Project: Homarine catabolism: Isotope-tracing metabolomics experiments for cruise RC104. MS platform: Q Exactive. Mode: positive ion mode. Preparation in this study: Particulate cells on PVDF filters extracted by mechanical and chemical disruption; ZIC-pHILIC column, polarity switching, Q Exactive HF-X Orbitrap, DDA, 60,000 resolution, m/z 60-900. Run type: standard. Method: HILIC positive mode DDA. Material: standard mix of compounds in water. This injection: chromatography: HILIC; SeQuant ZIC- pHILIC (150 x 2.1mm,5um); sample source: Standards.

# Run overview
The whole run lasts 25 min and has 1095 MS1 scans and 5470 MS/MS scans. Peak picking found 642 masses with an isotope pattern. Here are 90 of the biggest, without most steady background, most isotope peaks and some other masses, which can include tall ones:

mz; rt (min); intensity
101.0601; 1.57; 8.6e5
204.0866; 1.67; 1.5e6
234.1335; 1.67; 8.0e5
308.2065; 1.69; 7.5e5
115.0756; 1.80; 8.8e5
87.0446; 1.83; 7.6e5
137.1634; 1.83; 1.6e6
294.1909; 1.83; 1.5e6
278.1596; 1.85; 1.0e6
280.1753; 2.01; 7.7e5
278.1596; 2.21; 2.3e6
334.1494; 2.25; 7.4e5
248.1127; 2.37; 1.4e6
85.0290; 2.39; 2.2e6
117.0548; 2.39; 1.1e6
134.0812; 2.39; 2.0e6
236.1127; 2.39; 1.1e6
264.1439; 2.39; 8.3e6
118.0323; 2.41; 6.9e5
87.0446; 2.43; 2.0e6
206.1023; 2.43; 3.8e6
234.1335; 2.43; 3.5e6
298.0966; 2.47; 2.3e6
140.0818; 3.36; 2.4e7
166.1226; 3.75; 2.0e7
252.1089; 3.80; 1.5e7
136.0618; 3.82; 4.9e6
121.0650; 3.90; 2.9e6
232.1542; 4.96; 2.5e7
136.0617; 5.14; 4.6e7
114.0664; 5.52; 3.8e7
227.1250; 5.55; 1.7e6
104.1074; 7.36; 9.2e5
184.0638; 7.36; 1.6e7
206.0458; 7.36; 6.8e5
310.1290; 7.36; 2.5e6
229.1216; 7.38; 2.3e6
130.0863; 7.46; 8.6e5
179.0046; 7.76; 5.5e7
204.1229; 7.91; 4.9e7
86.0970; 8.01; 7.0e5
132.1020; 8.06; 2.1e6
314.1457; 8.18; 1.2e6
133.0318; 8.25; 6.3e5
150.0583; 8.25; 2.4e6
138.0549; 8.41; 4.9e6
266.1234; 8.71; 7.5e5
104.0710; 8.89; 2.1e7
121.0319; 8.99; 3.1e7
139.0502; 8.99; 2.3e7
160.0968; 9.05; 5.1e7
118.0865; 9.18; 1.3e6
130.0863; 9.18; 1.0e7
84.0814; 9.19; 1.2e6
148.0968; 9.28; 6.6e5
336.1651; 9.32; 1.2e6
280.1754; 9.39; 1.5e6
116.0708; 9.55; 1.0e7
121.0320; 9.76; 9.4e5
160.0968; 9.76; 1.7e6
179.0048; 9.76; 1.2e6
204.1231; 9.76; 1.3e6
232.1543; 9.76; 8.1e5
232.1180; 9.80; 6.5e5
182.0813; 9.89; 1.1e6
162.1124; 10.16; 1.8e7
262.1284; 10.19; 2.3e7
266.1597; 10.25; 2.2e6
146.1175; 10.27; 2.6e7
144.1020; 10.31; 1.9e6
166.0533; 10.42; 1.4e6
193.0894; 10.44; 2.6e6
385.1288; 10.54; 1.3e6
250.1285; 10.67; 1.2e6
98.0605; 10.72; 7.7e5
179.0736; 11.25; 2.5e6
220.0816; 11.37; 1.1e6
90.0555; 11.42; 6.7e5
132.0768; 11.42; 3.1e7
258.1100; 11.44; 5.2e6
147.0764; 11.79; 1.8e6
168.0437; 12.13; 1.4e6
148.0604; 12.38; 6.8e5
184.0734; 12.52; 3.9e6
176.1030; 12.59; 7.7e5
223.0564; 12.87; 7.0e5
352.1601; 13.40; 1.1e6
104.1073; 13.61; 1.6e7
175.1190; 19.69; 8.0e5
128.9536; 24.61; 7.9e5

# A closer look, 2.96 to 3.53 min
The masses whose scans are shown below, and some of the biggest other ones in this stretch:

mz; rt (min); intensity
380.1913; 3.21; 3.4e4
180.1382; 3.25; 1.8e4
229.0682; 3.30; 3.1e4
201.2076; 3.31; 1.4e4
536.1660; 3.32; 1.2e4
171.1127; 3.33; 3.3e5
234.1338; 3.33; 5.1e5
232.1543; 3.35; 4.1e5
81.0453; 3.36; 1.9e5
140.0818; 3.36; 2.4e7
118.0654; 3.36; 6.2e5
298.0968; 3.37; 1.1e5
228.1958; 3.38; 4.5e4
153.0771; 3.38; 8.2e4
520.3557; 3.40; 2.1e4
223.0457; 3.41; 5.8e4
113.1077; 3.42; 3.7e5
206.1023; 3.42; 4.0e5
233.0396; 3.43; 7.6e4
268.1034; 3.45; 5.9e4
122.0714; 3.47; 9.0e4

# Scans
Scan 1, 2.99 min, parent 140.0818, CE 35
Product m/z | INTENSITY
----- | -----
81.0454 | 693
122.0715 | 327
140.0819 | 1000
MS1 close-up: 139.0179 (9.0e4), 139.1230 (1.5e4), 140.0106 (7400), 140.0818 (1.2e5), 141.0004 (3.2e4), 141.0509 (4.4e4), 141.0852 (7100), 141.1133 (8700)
[M+H]+ of C6H9N3O, probably 4-Amino-5-hydroxymethyl-2-methylpyrimidine, Cc1ncc(CO)c(=N)[nH]1. Estimated probability 0.80.
Peaks:
- 140.0819 C6H10N3O+ precursor
- 122.0715 C6H8N3+
- 81.0454 C4H5N2+
Structure candidates for C6H9N3O [M+H]+, most likely first:
- 4-Amino-5-hydroxymethyl-2-methylpyrimidine, Cc1ncc(CO)c(=N)[nH]1, p=80%
- none of these, p=20%

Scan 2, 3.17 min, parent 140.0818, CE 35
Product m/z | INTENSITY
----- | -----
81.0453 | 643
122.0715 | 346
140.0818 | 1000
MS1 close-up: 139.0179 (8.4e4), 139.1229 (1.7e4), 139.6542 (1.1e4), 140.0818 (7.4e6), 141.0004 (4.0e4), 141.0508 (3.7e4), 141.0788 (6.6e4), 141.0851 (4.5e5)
[M+H]+ of C6H9N3O, probably 4-Amino-5-hydroxymethyl-2-methylpyrimidine, Cc1ncc(CO)c(=N)[nH]1. Estimated probability 0.80.
Peaks:
- 140.0818 C6H10N3O+ precursor
- 122.0715 C6H8N3+
- 81.0453 C4H5N2+
Structure candidates for C6H9N3O [M+H]+, most likely first:
- 4-Amino-5-hydroxymethyl-2-methylpyrimidine, Cc1ncc(CO)c(=N)[nH]1, p=80%
- none of these, p=20%

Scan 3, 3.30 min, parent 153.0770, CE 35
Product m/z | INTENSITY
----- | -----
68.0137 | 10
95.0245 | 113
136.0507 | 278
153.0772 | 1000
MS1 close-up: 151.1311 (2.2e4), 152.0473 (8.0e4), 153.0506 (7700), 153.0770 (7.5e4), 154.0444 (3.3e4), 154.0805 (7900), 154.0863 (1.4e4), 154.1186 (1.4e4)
Ion formula C6H9N4O+; adduct and structure open. Estimated probability 0.99.
Peaks:
- 153.0772 C6H9N4O+ precursor
- 136.0507 C6H6N3O+
- 95.0245 C4H3N2O+
Structure candidates for C6H8N4O [M+H]+, most likely first:
- 4-amino-2-methylpyrimidine-5-carboxamide, Cc1ncc(C(N)=O)c(N)n1, p=38%
- 2-methyl-6-oxo-1H-pyrimidine-5-carboximidamide, Cc1ncc(C(=N)N)c(=O)[nH]1, p=3%
- none of these, p=59%

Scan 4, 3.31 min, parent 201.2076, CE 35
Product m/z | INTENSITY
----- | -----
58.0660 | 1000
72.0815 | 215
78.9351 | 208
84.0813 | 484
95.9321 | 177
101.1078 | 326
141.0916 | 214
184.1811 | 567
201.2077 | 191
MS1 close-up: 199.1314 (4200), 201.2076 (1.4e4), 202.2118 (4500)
Precursor loses NH3 to 184.1811. Low-mass fragments fit 101.1078 C5H13N2+, 84.0813 C5H10N+, 72.0815 C4H10N+. Often a marker: 84.0813 (lysine or pipecolate immonium); isomers are possible.

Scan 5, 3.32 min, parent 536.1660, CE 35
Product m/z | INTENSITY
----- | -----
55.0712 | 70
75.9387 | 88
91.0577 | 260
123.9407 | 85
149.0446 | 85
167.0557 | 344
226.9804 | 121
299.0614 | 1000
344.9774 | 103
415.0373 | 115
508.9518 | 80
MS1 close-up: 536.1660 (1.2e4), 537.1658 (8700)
Likely siloxane background ion. Estimated probability 0.95.

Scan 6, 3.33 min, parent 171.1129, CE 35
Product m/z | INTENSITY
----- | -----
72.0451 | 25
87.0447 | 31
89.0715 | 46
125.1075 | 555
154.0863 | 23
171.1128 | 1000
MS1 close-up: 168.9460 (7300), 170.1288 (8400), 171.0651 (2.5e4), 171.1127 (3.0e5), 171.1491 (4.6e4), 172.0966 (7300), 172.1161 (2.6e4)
Ion formula C8H15N2O2+; adduct and structure open. Estimated probability 0.99.
Peaks:
- 171.1128 C8H15N2O2+ precursor
- 154.0863 C8H12NO2+
- 125.1075 C7H13N2+
- 89.0715 C3H9N2O+
- 87.0447 C4H7O2+
- 72.0451 C3H6NO+

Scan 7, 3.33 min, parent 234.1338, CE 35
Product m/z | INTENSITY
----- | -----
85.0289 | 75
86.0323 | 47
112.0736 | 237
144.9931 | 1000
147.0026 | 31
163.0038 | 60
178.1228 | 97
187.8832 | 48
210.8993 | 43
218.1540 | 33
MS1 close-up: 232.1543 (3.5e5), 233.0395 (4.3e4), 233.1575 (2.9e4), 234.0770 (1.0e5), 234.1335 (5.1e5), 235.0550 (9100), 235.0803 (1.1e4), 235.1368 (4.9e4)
Ion formula probably C10H20NO5+. This ion alone may not settle the call.

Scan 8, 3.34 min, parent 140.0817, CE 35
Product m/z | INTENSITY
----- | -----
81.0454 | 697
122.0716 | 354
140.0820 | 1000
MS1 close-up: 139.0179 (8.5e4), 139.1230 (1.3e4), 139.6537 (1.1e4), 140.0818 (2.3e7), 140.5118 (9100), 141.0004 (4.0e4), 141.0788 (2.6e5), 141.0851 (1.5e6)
[M+H]+ of C6H9N3O, probably 4-Amino-5-hydroxymethyl-2-methylpyrimidine, Cc1ncc(CO)c(=N)[nH]1. Estimated probability 0.80.
Peaks:
- 140.0820 C6H10N3O+ precursor
- 122.0716 C6H8N3+
- 81.0454 C4H5N2+
Structure candidates for C6H9N3O [M+H]+, most likely first:
- 4-Amino-5-hydroxymethyl-2-methylpyrimidine, Cc1ncc(CO)c(=N)[nH]1, p=80%
- none of these, p=20%

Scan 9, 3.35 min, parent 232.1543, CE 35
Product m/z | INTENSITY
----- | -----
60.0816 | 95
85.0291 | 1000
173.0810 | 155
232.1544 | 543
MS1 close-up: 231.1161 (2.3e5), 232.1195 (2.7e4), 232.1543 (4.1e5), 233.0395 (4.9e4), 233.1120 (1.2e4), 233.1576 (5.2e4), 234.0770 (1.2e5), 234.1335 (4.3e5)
[M]+ of CAR 4:0, C11H22NO4; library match, given at the level the spectrum supports.
Peaks:
- 232.1544 C11H22NO4+ precursor
- 173.0810 C8H13O4+
- 85.0291 C4H5O2+
- 60.0816 C3H10N+

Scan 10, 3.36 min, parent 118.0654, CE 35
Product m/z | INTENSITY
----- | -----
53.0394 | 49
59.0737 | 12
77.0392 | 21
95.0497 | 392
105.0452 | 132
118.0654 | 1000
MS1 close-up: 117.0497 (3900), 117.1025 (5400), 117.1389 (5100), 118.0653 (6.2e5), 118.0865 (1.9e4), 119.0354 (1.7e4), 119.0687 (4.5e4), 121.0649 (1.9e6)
Ion formula probably C8H8N+.

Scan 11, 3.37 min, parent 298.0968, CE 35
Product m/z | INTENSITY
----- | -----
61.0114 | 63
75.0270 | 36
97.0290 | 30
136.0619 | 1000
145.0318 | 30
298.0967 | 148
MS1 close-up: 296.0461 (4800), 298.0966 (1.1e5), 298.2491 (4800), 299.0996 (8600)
[M+H]+, C11H15N5O3S, CSCC1OC(n2cnc3c(N)ncnc32)C(O)C1O, 5'-methylthioadenosine [level 2] Regioisomers cannot be ruled out by MS2.
Peaks:
- 298.0967 C11H16N5O3S+ precursor
- 145.0318 C6H9O2S+
- 136.0619 C5H6N5+ protonated adenine
- 97.0290 C5H5O2+
- 75.0270 C3H7S+
- 61.0114 C2H5S+

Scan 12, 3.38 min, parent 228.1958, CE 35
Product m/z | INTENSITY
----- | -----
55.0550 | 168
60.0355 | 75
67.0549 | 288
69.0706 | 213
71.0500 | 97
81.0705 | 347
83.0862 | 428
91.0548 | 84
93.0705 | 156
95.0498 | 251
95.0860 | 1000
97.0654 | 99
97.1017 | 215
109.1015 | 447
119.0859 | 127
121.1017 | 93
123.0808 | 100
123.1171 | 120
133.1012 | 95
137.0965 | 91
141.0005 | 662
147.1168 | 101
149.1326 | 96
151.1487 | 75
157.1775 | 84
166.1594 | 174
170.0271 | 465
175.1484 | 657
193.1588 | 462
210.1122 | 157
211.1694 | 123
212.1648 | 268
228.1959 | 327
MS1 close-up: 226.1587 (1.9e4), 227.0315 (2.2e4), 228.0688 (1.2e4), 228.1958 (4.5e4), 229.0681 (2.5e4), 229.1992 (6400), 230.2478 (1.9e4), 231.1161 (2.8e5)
C13H26NO2+; most likely C13H25NO2 as [M+H]+. No structure assigned. Estimated probability 0.73.
Peaks:
- 228.1959 C13H26NO2+ precursor
- 212.1648 C12H22NO2+
- 211.1694 C13H23O2+
- 193.1588 C13H21O+
- 175.1484 C13H19+
- 166.1594 C11H20N+
- 151.1487 C11H19+
- 149.1326 C11H17+
- 147.1168 C11H15+
- 133.1012 C10H13+
- 123.1171 C9H15+
- 123.0808 C8H11O+
- 121.1017 C9H13+
- 119.0859 C9H11+
- 109.1015 C8H13+
- 97.1017 C7H13+
- 97.0654 C6H9O+
- 95.0860 C7H11+
- 95.0498 C6H7O+
- 93.0705 C7H9+
- 91.0548 C7H7+
- 83.0862 C6H11+
- 81.0705 C6H9+
- 71.0500 C4H7O+
- 69.0706 C5H9+
- 67.0549 C5H7+
- 55.0550 C4H7+
Structure candidates for C13H25NO2 [M+H]+, most likely first:
- 13-aminotridec-8-enoic acid, NCCCCC=CCCCCCCC(=O)O, p=33%
- none of these, p=67%

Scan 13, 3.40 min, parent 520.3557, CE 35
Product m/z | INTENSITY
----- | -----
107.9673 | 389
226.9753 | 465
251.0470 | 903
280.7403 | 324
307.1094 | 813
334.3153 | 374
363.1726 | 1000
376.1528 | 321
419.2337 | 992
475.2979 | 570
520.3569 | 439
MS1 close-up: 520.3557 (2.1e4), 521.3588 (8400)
Ion formula probably C30H51NO4P+. This scan alone may not settle the call.

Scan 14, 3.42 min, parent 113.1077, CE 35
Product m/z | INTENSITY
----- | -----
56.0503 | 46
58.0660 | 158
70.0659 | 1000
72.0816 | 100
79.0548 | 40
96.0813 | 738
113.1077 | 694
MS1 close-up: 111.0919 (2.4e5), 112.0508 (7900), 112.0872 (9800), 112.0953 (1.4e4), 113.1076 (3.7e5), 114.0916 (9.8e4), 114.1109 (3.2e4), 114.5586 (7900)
C6H13N2+; most likely C6H12N2 as [M+H]+. No structure assigned. Estimated probability 0.96.
Peaks:
- 113.1077 C6H13N2+ precursor
- 96.0813 C6H10N+
- 72.0816 C4H10N+
- 70.0659 C4H8N+
- 58.0660 C3H8N+
- 56.0503 C3H6N+

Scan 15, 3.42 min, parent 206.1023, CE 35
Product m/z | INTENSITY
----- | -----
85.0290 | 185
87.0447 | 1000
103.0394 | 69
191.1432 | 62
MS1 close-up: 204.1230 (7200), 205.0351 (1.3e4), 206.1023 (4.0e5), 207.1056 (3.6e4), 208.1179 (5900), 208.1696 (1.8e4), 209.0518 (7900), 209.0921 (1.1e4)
Ion formula C8H16NO5+; adduct and structure open. Estimated probability 0.99.
Peaks:
- 103.0394 C4H7O3+
- 87.0447 C4H7O2+
- 85.0290 C4H5O2+
Structure candidates for C8H12O5 [M+NH4]+, most likely first:
- 4-(3-oxobutanoyloxy)butanoic acid, CC(=O)CC(=O)OCCCC(=O)O (in silico), p=7%
- 1,4-dioxan-2-yl 3-oxobutanoate, CC(=O)CC(=O)OC1COCCO1, p=3%
- none of these, p=90%

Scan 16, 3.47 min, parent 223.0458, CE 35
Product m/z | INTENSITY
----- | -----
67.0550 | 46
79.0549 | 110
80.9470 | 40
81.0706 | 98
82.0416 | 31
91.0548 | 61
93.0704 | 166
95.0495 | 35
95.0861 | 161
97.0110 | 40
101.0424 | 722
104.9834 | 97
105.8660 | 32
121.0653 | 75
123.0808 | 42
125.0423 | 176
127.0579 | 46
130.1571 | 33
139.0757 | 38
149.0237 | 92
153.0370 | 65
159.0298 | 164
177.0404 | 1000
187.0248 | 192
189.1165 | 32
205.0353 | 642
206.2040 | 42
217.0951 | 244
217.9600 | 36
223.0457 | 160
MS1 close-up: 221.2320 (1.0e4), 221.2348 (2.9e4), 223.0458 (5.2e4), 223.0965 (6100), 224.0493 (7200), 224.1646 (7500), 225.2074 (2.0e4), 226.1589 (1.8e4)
C8H15O3S2+; most likely C8H14O3S2 as [M+H]+. No structure assigned. Estimated probability 0.96.
Peaks:
- 223.0457 C8H15O3S2+ precursor
- 205.0353 C8H13O2S2+
- 187.0248 C8H11OS2+
- 177.0404 C7H13OS2+
- 159.0298 C7H11S2+
- 153.0370 C8H9OS+
- 127.0579 C7H11S+
- 125.0423 C7H9S+
- 123.0808 C8H11O+
- 121.0653 C8H9O+
- 104.9834 C3H5S2+
- 101.0424 C5H9S+
- 97.0110 C5H5S+
- 95.0861 C7H11+
- 93.0704 C7H9+
- 91.0548 C7H7+
- 81.0706 C6H9+
- 79.0549 C6H7+
- 67.0550 C5H7+
Structure candidates for C8H14O3S2 [M+H]+, most likely first:
- O=C(O)C(O)CCCC1CCSS1 (in silico), p=16%
- 5-(1-oxodithiolan-3-yl)pentanoic acid, O=C(O)CCCCC1CC[S+]([O-])S1, p=7%
- 2-(dithiolan-4-yl)-2-hydroxypentanoic acid, CCCC(O)(C(=O)O)C1CSSC1, p=3%
- 5-(2-oxodithiolan-3-yl)pentanoic acid, O=C(O)CCCCC1CCS[S+]1[O-], p=3%
- 5-(5-hydroxydithiolan-3-yl)pentanoic acid, O=C(O)CCCCC1CC(O)SS1, p=3%
- none of these, p=68%

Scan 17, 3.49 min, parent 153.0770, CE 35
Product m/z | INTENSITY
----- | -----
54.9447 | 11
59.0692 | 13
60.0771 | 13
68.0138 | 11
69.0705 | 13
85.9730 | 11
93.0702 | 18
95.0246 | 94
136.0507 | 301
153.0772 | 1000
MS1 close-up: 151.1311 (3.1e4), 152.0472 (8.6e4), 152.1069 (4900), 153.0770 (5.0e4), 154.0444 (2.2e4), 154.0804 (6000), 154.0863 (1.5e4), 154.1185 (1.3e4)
Ion formula C6H9N4O+; adduct and structure open. Estimated probability 0.99.
Peaks:
- 153.0772 C6H9N4O+ precursor
- 136.0507 C6H6N3O+
- 95.0246 C4H3N2O+
Structure candidates for C6H8N4O [M+H]+, most likely first:
- 4-amino-2-methylpyrimidine-5-carboxamide, Cc1ncc(C(N)=O)c(N)n1, p=38%
- 2-methyl-6-oxo-1H-pyrimidine-5-carboximidamide, Cc1ncc(C(=N)N)c(=O)[nH]1, p=3%
- none of these, p=59%

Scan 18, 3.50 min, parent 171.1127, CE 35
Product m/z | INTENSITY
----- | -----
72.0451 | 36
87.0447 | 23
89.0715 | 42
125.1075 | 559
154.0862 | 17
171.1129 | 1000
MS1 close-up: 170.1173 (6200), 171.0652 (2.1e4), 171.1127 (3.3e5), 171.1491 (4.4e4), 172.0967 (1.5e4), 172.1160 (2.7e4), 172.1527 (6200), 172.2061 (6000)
C8H15N2O2+; most likely C8H14N2O2 as [M+H]+. No structure assigned. Estimated probability 0.85. Class: Carboxylic acids and derivatives.
Peaks:
- 171.1129 C8H15N2O2+ precursor
- 125.1075 C7H13N2+
- 89.0715 C3H9N2O+
- 87.0447 C4H7O2+
- 72.0451 C3H6NO+

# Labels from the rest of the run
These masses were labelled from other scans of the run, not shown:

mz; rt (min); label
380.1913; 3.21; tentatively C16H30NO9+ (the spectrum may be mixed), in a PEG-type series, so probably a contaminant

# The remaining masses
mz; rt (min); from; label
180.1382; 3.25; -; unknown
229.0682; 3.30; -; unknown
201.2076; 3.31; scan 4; unknown
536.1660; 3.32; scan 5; probably a siloxane background ion
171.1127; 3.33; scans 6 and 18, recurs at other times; probably C8H14N2O2 [M+H]+ (perhaps background, or a peak's tail)
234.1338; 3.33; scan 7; tentatively C10H20NO5+
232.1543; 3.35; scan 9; putatively CAR 4:0, C11H22NO4 [M]+
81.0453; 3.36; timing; probably an in-source fragment of the molecule that gives 140.0818 (likely 4-Amino-5-hydroxymethyl-2-methylpyrimidine)
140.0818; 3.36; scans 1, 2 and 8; likely 4-Amino-5-hydroxymethyl-2-methylpyrimidine, C6H9N3O [M+H]+
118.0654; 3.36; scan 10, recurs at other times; tentatively C8H8N+ (perhaps background, or a peak's tail)
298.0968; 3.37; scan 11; putatively 5'-methylthioadenosine, C11H15N5O3S [M+H]+
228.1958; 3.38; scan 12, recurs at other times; probably C13H25NO2 [M+H]+ (perhaps background, or a peak's tail)
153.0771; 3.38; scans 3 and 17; C6H9N4O+
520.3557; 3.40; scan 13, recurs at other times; tentatively C30H51NO4P+ (perhaps background, or a peak's tail)
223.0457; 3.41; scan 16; probably C8H14O3S2 [M+H]+
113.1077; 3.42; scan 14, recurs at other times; probably C6H12N2 [M+H]+ (perhaps background, or a peak's tail)
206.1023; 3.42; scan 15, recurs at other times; C8H16NO5+ (perhaps background, or a peak's tail)
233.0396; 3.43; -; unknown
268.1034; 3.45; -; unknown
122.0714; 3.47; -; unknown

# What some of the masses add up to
- At 3.36 min, 2 masses probably come from one molecule, likely 4-Amino-5-hydroxymethyl-2-methylpyrimidine (C6H9N3O): 140.0818 [M+H]+ and 81.0453 fragment.